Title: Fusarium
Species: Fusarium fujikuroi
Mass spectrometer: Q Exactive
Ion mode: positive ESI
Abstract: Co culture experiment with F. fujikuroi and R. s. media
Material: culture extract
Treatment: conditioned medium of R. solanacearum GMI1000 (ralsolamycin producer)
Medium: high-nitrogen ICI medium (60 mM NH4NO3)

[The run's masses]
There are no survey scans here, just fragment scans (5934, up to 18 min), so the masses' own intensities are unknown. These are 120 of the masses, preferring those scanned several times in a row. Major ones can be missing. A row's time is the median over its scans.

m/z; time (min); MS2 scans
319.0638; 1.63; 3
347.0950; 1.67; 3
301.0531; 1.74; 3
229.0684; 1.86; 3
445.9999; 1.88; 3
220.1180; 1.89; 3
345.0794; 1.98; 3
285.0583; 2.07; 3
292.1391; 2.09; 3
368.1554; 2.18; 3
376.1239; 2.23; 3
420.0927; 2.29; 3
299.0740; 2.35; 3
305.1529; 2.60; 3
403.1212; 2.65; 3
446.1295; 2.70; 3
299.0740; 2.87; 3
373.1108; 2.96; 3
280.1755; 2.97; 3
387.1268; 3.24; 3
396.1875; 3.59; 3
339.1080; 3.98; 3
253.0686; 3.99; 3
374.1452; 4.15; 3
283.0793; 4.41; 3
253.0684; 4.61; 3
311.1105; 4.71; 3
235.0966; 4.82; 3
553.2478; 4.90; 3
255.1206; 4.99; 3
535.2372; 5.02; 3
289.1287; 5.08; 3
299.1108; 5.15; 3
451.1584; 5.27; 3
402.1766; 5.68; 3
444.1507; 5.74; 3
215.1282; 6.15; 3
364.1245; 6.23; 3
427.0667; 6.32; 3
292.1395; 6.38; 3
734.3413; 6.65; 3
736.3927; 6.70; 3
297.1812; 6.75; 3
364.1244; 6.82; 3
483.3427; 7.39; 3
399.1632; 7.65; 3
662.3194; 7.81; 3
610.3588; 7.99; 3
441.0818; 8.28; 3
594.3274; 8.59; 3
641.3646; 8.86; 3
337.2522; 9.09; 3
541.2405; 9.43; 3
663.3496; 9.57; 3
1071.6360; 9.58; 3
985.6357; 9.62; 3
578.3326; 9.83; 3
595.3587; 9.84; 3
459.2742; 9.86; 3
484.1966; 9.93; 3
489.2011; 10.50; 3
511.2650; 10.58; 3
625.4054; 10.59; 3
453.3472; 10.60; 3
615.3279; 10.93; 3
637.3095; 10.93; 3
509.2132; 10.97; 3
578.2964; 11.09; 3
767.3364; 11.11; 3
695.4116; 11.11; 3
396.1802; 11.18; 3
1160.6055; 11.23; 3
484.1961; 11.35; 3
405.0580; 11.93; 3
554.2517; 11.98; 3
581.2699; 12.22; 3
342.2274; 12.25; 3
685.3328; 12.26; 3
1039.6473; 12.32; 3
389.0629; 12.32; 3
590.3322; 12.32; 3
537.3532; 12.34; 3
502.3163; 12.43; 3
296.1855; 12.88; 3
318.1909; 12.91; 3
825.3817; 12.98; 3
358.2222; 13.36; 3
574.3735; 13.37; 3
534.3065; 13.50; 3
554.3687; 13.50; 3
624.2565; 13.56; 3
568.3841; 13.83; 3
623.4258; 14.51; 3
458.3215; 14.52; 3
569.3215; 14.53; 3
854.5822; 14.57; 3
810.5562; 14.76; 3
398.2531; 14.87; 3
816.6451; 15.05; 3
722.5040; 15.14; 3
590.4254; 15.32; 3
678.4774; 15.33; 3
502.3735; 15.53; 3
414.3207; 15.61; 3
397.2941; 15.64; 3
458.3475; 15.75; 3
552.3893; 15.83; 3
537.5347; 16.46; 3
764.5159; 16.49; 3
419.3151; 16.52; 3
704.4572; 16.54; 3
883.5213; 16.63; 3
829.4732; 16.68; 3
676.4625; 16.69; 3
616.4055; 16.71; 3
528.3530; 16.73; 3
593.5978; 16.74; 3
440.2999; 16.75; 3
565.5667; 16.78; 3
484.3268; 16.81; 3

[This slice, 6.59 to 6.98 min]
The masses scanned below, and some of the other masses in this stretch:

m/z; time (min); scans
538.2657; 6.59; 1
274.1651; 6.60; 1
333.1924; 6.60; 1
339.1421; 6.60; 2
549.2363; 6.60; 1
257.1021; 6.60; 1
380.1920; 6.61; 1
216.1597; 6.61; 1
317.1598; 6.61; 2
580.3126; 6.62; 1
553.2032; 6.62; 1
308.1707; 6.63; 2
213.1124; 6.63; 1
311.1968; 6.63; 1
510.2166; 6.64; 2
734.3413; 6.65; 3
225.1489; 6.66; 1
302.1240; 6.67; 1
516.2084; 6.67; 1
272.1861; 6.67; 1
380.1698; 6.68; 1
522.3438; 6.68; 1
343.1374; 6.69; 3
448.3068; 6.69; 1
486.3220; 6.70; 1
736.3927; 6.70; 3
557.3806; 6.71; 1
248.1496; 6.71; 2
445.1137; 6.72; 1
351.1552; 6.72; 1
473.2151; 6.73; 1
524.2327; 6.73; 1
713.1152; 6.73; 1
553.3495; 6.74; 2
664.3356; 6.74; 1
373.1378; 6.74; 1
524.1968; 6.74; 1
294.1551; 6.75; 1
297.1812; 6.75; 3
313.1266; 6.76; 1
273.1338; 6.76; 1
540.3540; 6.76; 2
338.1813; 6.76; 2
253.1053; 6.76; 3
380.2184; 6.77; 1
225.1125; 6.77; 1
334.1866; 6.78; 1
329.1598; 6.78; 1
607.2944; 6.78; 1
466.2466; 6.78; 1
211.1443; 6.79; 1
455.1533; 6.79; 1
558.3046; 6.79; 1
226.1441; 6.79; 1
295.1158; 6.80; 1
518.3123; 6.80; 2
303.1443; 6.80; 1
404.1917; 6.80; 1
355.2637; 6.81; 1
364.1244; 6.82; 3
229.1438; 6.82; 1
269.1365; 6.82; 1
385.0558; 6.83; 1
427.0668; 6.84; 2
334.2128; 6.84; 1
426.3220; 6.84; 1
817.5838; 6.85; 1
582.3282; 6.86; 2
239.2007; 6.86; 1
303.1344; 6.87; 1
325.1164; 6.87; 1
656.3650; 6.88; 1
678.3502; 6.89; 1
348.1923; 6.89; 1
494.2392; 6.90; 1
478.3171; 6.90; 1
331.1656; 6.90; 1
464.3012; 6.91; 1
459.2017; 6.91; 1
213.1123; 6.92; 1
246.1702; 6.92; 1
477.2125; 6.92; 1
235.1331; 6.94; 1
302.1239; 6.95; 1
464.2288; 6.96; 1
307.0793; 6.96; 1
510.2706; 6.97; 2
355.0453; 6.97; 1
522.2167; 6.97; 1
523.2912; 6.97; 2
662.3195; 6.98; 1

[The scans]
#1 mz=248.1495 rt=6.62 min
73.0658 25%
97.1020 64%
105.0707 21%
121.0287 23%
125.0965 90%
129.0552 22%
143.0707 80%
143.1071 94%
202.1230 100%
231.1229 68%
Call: C11H22NO5+; most likely C11H18O5 as [M+NH4]+. No structure assigned.
Peak formulas, by exact mass: 231.1229 C11H19O5+ (loss of NH3); 143.1071 C8H15O2+ (loss of C3H7NO3); 129.0552 C6H9O3+ (loss of C5H13NO2); 125.0965 C8H13O+ (loss of C3H9NO4); 121.0287 C7H5O2+; 105.0707 C8H9+; 97.1020 C7H13+ (loss of C4H9NO5); 73.0658 C4H9O+ (loss of C7H13NO4)

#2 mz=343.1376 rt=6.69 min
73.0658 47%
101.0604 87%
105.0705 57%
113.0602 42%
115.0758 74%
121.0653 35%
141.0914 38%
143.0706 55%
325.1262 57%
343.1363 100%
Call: Small ions: 141.0914 C8H13O2+, 121.0653 C8H9O+, 115.0758 C6H11O2+, 113.0602 C6H9O2+, 105.0705 C8H9+, 101.0604 C5H9O2+.

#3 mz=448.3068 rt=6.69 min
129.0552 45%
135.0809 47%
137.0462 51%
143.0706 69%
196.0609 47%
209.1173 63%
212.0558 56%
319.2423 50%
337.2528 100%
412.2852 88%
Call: Tentative composition C26H42NO5+. Likely class: Steroids and steroid derivatives.
Peak formulas, by exact mass: 412.2852 C26H38NO3+ (loss of 2 H2O); 337.2528 C24H33O+; 319.2423 C24H31+; 212.0558 C9H10NO5+; 209.1173 C12H17O3+; 196.0609 C9H10NO4+; 135.0809 C9H11O+; 129.0552 C6H9O3+

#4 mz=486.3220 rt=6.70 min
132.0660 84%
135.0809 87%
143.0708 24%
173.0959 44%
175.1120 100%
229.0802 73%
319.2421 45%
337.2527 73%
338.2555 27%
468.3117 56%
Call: Tentative composition C29H44NO5+. A better scan would help confirm this.
Peak formulas, by exact mass: 468.3117 C29H42NO4+ (loss of H2O); 337.2527 C24H33O+ (loss of C5H11NO4); 319.2421 C24H31+ (loss of C5H13NO5); 175.1120 C12H15O+; 173.0959 C12H13O+; 135.0809 C9H11O+; 132.0660 C5H10NO3+

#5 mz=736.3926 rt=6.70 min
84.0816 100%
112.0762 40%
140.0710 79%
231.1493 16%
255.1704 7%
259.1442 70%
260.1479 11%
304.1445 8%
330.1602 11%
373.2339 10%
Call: Small ions: 140.0710 C7H10NO2+, 112.0762 C6H10NO+, 84.0816 C5H10N+. Often a marker: 84.0816 (lysine or pipecolate immonium); isomers are possible.

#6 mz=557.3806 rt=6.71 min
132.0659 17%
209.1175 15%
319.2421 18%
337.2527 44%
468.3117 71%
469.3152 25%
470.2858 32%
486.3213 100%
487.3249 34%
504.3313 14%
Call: C29H53N2O8+; most likely C29H49NO8 as [M+NH4]+. No structure assigned.
Peak formulas, by exact mass: 486.3213 C29H44NO5+; 468.3117 C29H42NO4+; 209.1175 C12H17O3+; 132.0659 C5H10NO3+
Candidates for C29H49NO8 [M+NH4]+, with the chance of each: CC(CCC(=O)NCC(=O)OCC(O)CO)C1CCC2C3C(O)CC4CC(O)CCC4(C)C3CC(O)C12C (in silico) (0.21); not listed (0.79)

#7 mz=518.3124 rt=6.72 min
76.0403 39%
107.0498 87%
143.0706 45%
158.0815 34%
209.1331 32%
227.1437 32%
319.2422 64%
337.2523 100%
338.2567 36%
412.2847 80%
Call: Small ions: 158.0815 C7H12NO3+, 107.0498 C7H7O+.

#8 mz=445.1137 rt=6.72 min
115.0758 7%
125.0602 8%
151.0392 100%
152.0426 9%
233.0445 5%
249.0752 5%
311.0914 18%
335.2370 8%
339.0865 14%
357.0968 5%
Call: Formula candidates: C23H17N4O6+, score 0.11. Small ions: 125.0602 C7H9O2+, 115.0758 C6H11O2+.

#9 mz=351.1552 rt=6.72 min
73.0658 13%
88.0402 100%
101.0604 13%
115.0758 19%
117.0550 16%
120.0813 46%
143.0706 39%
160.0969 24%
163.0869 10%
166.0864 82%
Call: Formula candidates: C17H23N2O6+, score 0.28. Small ions: 120.0813 C8H10N+, 117.0550 C5H9O3+, 115.0758 C6H11O2+, 101.0604 C5H9O2+, 88.0402 C3H6NO2+. Often a marker: 120.0813 (phenylalanine immonium); isomers are possible.

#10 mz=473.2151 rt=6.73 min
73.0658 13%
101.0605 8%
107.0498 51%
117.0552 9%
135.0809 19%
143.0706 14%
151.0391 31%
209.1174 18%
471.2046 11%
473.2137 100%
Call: Small ions: 135.0809 C9H11O+, 117.0552 C5H9O3+, 107.0498 C7H7O+, 101.0605 C5H9O2+.

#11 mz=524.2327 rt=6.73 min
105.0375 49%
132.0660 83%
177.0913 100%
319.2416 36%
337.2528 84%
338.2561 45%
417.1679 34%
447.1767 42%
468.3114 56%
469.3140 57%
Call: Small ions: 132.0660 C5H10NO3+.

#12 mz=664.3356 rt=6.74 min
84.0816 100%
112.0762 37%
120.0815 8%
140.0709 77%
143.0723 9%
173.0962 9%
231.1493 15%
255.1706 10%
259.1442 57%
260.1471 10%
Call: Small ions: 140.0709 C7H10NO2+, 120.0815 C8H10N+, 112.0762 C6H10NO+, 84.0816 C5H10N+. Often a marker: 84.0816 (lysine or pipecolate immonium); isomers are possible.

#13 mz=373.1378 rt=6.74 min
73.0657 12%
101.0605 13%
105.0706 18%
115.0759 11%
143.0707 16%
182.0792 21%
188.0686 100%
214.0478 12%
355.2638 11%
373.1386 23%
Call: Small ions: 115.0759 C6H11O2+, 105.0706 C8H9+, 101.0605 C5H9O2+, 73.0657 C4H9O+.

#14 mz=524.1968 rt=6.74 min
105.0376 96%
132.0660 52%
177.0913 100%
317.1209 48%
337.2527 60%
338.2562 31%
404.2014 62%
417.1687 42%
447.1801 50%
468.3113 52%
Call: Small ions: 132.0660 C5H10NO3+.

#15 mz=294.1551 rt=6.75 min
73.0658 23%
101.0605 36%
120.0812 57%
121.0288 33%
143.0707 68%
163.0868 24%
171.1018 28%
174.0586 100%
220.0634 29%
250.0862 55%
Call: Small ions: 101.0605 C5H9O2+.

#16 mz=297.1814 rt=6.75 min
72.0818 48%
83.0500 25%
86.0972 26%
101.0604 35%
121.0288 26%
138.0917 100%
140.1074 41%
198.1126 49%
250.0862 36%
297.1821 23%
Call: Small ions: 140.1074 C8H14NO+, 138.0917 C8H12NO+, 101.0604 C5H9O2+, 86.0972 C5H12N+, 83.0500 C5H7O+. Often a marker: 86.0972 (leucine or isoleucine immonium); isomers are possible.

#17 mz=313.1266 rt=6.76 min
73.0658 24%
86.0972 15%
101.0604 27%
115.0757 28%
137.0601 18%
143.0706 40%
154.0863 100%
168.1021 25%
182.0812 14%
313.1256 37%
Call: Small ions: 115.0757 C6H11O2+, 101.0604 C5H9O2+, 86.0972 C5H12N+.

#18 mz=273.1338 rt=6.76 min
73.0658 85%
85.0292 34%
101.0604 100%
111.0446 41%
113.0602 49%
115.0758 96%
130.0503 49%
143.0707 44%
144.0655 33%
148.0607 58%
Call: Small ions: 115.0758 C6H11O2+, 113.0602 C6H9O2+, 111.0446 C6H7O2+, 101.0604 C5H9O2+, 85.0292 C4H5O2+.

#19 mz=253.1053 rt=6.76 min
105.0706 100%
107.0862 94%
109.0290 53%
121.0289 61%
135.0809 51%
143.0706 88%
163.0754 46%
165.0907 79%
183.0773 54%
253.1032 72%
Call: Comes out with scan 1, and together they fit one molecule, C11H18O5, as [M+NH4]+ there and [M+Na]+ here. Going by this scan only: Small ions: 107.0862 C8H11+.

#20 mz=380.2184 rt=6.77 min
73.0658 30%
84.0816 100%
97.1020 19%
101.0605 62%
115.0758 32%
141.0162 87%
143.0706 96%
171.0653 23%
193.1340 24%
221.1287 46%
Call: Small ions: 115.0758 C6H11O2+, 101.0605 C5H9O2+, 97.1020 C7H13+, 84.0816 C5H10N+. Often a marker: 84.0816 (lysine or pipecolate immonium); isomers are possible.

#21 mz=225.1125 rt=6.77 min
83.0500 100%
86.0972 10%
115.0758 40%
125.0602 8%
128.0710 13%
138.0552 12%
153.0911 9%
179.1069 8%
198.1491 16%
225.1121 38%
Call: Small ions: 125.0602 C7H9O2+, 115.0758 C6H11O2+, 86.0972 C5H12N+, 83.0500 C5H7O+.

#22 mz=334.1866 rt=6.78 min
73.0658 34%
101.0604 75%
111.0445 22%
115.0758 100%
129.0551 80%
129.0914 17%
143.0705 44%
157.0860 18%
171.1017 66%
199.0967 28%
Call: Tentative composition C15H28NO7+. This spectrum alone may not be enough to confirm it.
Peak formulas, by exact mass: 199.0967 C10H15O4+ (loss of C5H13NO3); 171.1017 C9H15O3+ (loss of C6H13NO4); 157.0860 C8H13O3+ (loss of C7H15NO4); 129.0914 C7H13O2+; 129.0551 C6H9O3+; 115.0758 C6H11O2+; 111.0445 C6H7O2+; 101.0604 C5H9O2+; 73.0658 C4H9O+

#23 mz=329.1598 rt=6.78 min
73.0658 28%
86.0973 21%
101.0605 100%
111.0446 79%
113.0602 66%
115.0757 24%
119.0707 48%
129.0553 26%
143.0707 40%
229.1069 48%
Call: Small ions: 129.0553 C6H9O3+, 119.0707 C5H11O3+, 115.0757 C6H11O2+, 113.0602 C6H9O2+, 111.0446 C6H7O2+, 101.0605 C5H9O2+, 86.0973 C5H12N+. Often a marker: 86.0973 (leucine or isoleucine immonium); isomers are possible.

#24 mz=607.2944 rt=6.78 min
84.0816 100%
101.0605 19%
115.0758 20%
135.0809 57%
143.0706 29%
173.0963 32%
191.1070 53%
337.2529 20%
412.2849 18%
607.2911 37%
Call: Small ions: 135.0809 C9H11O+, 115.0758 C6H11O2+, 101.0605 C5H9O2+, 84.0816 C5H10N+. Often a marker: 84.0816 (lysine or pipecolate immonium); isomers are possible.

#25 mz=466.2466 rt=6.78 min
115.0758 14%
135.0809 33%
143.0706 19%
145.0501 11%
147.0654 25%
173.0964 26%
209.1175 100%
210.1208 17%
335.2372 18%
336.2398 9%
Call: Small ions: 145.0501 C6H9O4+, 135.0809 C9H11O+, 115.0758 C6H11O2+.

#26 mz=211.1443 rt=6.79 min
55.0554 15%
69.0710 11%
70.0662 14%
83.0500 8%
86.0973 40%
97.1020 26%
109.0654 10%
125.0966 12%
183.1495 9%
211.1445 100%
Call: Tentative composition C11H19N2O2+.
Peak formulas, by exact mass: 211.1445 precursor; 183.1495 C10H19N2O+ (loss of CO); 125.0966 C8H13O+ (loss of C3H6N2O); 109.0654 C7H9O+ (loss of C4H10N2O); 97.1020 C7H13+ (loss of C4H6N2O2); 86.0973 C5H12N+ (loss of C6H7NO2); 83.0500 C5H7O+ (loss of C6H12N2O); 70.0662 C4H8N+ (loss of C7H11NO2); 69.0710 C5H9+ (loss of C6H10N2O2); 55.0554 C4H7+ (loss of C7H12N2O2)

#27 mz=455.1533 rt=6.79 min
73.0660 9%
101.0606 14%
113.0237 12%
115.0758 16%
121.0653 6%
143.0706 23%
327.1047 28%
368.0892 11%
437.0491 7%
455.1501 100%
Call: Small ions: 121.0653 C8H9O+, 115.0758 C6H11O2+, 113.0237 C5H5O3+, 101.0606 C5H9O2+.

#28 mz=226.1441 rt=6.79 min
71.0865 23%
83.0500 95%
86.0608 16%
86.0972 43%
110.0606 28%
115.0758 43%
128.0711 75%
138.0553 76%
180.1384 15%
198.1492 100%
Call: C12H20NO3+; most likely C12H19NO3 as [M+H]+. No structure assigned.
Peak formulas, by exact mass: 198.1492 C11H20NO2+ (loss of CO); 180.1384 C11H18NO+ (loss of CH2O2); 138.0553 C7H8NO2+ (loss of C5H12O); 128.0711 C6H10NO2+ (loss of C6H10O); 115.0758 C6H11O2+ (loss of C6H9NO); 110.0606 C6H8NO+ (loss of C6H12O2); 86.0972 C5H12N+ (loss of C7H8O3); 86.0608 C4H8NO+ (loss of C8H12O2); 83.0500 C5H7O+ (loss of C7H13NO2); 71.0865 C5H11+ (loss of C7H9NO3)

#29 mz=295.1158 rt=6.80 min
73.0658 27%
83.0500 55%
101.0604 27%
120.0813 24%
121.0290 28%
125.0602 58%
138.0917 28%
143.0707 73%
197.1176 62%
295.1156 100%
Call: Small ions: 138.0917 C8H12NO+, 125.0602 C7H9O2+, 120.0813 C8H10N+, 101.0604 C5H9O2+, 83.0500 C5H7O+. Often a marker: 120.0813 (phenylalanine immonium); isomers are possible.

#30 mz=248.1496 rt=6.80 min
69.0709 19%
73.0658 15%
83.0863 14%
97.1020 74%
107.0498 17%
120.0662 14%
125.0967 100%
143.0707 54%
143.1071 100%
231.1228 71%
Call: C11H22NO5+; most likely C11H18O5 as [M+NH4]+. No structure assigned.
Peak formulas, by exact mass: 231.1228 C11H19O5+ (loss of NH3); 143.1071 C8H15O2+ (loss of C3H7NO3); 125.0967 C8H13O+ (loss of C3H9NO4); 107.0498 C7H7O+; 97.1020 C7H13+ (loss of C4H9NO5); 83.0863 C6H11+ (loss of C5H11NO5); 73.0658 C4H9O+ (loss of C7H13NO4); 69.0709 C5H9+ (loss of C6H13NO5)

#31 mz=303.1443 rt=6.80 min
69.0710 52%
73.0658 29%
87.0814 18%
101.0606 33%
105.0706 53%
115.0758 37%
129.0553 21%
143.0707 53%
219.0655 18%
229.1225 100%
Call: Formula candidates: C15H19N4O3+, score 0.26. Small ions: 129.0553 C6H9O3+, 115.0758 C6H11O2+, 105.0706 C8H9+, 101.0606 C5H9O2+, 87.0814 C5H11O+.

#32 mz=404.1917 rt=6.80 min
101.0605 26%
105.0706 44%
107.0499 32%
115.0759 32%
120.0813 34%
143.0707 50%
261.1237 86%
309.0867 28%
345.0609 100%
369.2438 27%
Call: Small ions: 120.0813 C8H10N+, 115.0759 C6H11O2+, 107.0499 C7H7O+, 105.0706 C8H9+, 101.0605 C5H9O2+. Often a marker: 120.0813 (phenylalanine immonium); isomers are possible.

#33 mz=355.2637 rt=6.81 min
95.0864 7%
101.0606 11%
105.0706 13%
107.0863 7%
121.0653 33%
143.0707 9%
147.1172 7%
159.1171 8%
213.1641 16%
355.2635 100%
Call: Composition C24H35O2+; not identified further. Likely class: Steroids and steroid derivatives.
Peak formulas, by exact mass: 355.2635 precursor; 213.1641 C16H21+ (loss of C8H14O2); 159.1171 C12H15+ (loss of C12H20O2); 147.1172 C11H15+; 121.0653 C8H9O+; 107.0863 C8H11+; 105.0706 C8H9+; 101.0606 C5H9O2+; 95.0864 C7H11+

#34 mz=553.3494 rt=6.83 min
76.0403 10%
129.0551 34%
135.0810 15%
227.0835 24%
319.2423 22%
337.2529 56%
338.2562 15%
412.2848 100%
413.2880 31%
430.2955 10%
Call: Tentative composition C29H49N2O8+.
Peak formulas, by exact mass: 430.2955 C26H40NO4+ (loss of C3H9NO4); 412.2848 C26H38NO3+; 135.0810 C9H11O+; 129.0551 C6H9O3+; 76.0403 C2H6NO2+

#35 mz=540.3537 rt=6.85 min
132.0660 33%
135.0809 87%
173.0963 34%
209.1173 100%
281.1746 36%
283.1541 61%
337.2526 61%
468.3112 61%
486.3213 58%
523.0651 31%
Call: Elutes with scan 6, and together they fit one molecule, C29H49NO8, as [M+NH4]+ there and [M+H]+ here. That would make the ion C29H50NO8+.
Peak formulas, by exact mass: 486.3213 C29H44NO5+ (loss of 3 H2O); 468.3112 C29H42NO4+; 283.1541 C15H23O5+; 281.1746 C16H25O4+; 209.1173 C12H17O3+; 173.0963 C12H13O+; 135.0809 C9H11O+; 132.0660 C5H10NO3+
Candidates for C29H49NO8 [M+H]+, with the chance of each: CC(CCC(=O)NCC(=O)OCC(O)CO)C1CCC2C3C(O)CC4CC(O)CCC4(C)C3CC(O)C12C (in silico) (0.17); not listed (0.83)

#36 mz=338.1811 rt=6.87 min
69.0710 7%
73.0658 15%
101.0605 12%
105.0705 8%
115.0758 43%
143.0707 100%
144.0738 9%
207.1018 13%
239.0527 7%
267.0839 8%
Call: Tentative composition C14H28NO8+. Another ion of the same compound would help confirm this.
Peak formulas, by exact mass: 207.1018 C12H15O3+; 115.0758 C6H11O2+; 105.0705 C8H9+; 101.0605 C5H9O2+; 73.0658 C4H9O+; 69.0710 C5H9+

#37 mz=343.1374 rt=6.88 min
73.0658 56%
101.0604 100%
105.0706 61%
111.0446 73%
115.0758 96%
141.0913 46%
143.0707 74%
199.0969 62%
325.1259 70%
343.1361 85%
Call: Formula candidates: C15H20N4NaO4+, score 0.11. Small ions: 141.0913 C8H13O2+, 115.0758 C6H11O2+, 111.0446 C6H7O2+, 105.0706 C8H9+, 101.0604 C5H9O2+.

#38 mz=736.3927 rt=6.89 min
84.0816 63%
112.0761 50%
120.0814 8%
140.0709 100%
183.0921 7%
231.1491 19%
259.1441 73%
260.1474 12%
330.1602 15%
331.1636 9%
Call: Small ions: 140.0709 C7H10NO2+, 120.0814 C8H10N+, 112.0761 C6H10NO+, 84.0816 C5H10N+. Often a marker: 84.0816 (lysine or pipecolate immonium); isomers are possible.

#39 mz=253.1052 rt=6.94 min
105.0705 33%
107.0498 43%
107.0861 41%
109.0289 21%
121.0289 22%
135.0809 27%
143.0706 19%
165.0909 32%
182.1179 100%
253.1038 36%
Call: This mass peaks at the same time as that of scan 1, and the two masses fit one molecule, C11H18O5, as [M+NH4]+ there and [M+Na]+ here. Without that clue: Small ions: 107.0861 C8H11+.

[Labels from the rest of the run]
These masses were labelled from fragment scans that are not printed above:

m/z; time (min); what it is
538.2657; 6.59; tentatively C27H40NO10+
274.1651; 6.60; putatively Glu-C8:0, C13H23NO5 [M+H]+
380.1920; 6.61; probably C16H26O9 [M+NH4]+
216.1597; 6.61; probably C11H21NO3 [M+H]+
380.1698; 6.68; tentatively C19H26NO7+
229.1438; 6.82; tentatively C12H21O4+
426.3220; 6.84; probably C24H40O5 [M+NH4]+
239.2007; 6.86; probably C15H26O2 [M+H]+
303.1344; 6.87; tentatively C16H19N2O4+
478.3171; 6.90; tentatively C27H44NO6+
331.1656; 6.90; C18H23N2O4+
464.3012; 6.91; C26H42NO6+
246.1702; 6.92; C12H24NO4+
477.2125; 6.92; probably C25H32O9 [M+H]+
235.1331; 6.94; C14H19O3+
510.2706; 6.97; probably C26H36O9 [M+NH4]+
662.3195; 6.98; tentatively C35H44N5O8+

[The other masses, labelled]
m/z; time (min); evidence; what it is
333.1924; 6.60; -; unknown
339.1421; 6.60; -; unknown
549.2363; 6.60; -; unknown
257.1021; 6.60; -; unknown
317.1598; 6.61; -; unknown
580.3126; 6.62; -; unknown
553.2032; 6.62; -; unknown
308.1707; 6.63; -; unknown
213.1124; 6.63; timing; probably [M+H-H2O]+ of the molecule that gives 248.1496 (C11H18O5)
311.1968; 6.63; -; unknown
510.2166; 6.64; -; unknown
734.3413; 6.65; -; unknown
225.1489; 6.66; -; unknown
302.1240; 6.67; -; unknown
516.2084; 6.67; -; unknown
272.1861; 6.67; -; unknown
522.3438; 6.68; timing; probably [M+H-H2O]+ of the molecule that gives 540.3540 (C29H49NO8)
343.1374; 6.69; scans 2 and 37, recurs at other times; unknown (perhaps background, or a peak's tail)
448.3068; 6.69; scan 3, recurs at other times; tentatively C26H42NO5+ (perhaps background, or a peak's tail)
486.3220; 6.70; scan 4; tentatively C29H44NO5+
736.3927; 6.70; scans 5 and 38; unknown
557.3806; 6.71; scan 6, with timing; probably [M+NH4]+ of the molecule that gives 540.3540 (C29H49NO8)
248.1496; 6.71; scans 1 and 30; probably C11H18O5 [M+NH4]+
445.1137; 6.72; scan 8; unknown
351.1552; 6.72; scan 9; unknown
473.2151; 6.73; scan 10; unknown
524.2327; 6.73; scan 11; unknown
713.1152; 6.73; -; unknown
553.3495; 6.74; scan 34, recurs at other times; tentatively C29H49N2O8+ (perhaps background, or a peak's tail)
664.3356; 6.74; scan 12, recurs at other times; unknown (perhaps background, or a peak's tail)
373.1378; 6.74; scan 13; unknown
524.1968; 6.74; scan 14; unknown
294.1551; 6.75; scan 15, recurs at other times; unknown (perhaps background, or a peak's tail)
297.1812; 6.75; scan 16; unknown
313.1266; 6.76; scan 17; unknown
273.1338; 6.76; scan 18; unknown
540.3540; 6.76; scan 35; probably C29H49NO8 [M+H]+
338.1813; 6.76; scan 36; tentatively C14H28NO8+
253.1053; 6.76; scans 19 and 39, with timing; probably [M+Na]+ of the molecule that gives 248.1496 (C11H18O5)
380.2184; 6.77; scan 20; unknown
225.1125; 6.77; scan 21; unknown
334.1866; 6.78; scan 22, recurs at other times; tentatively C15H28NO7+ (perhaps background, or a peak's tail)
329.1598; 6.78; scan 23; unknown
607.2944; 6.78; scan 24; unknown
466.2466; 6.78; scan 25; unknown
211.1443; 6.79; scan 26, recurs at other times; tentatively C11H19N2O2+ (perhaps background, or a peak's tail)
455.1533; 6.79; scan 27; unknown
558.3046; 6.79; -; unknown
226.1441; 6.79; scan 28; probably C12H19NO3 [M+H]+
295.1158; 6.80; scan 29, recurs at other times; unknown (perhaps background, or a peak's tail)
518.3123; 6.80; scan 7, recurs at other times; unknown (perhaps background, or a peak's tail)
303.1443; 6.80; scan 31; unknown
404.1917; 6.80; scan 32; unknown
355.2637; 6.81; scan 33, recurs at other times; C24H35O2+ (perhaps background, or a peak's tail)
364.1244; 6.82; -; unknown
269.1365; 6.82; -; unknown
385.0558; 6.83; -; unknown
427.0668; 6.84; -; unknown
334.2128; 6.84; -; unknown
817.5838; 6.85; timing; probably [2M+H]+ of the molecule that gives 426.3220 (C24H40O5)
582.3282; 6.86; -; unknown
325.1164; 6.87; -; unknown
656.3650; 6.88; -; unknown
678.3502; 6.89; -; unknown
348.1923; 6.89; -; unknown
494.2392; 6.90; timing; probably [M+NH4]+ of the molecule that gives 477.2125 (C25H32O9)
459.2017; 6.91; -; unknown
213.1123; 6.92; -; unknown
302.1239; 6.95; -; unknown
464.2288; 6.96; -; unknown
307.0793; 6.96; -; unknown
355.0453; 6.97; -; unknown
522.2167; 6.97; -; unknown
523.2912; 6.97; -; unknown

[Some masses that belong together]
- At 6.71 min, 3 masses probably come from one molecule, C11H18O5: 248.1496 [M+NH4]+, 253.1053 [M+Na]+ and 213.1124 [M+H-H2O]+.
- At 6.76 min, 3 masses probably come from one molecule, C29H49NO8: 540.3540 [M+H]+, 557.3806 [M+NH4]+ and 522.3438 [M+H-H2O]+.
- At 6.84 min, 2 masses probably come from one molecule, C24H40O5: 426.3220 [M+NH4]+ and 817.5838 [2M+H]+.
- At 6.92 min, 2 masses probably come from one molecule, C25H32O9: 477.2125 [M+H]+ and 494.2392 [M+NH4]+.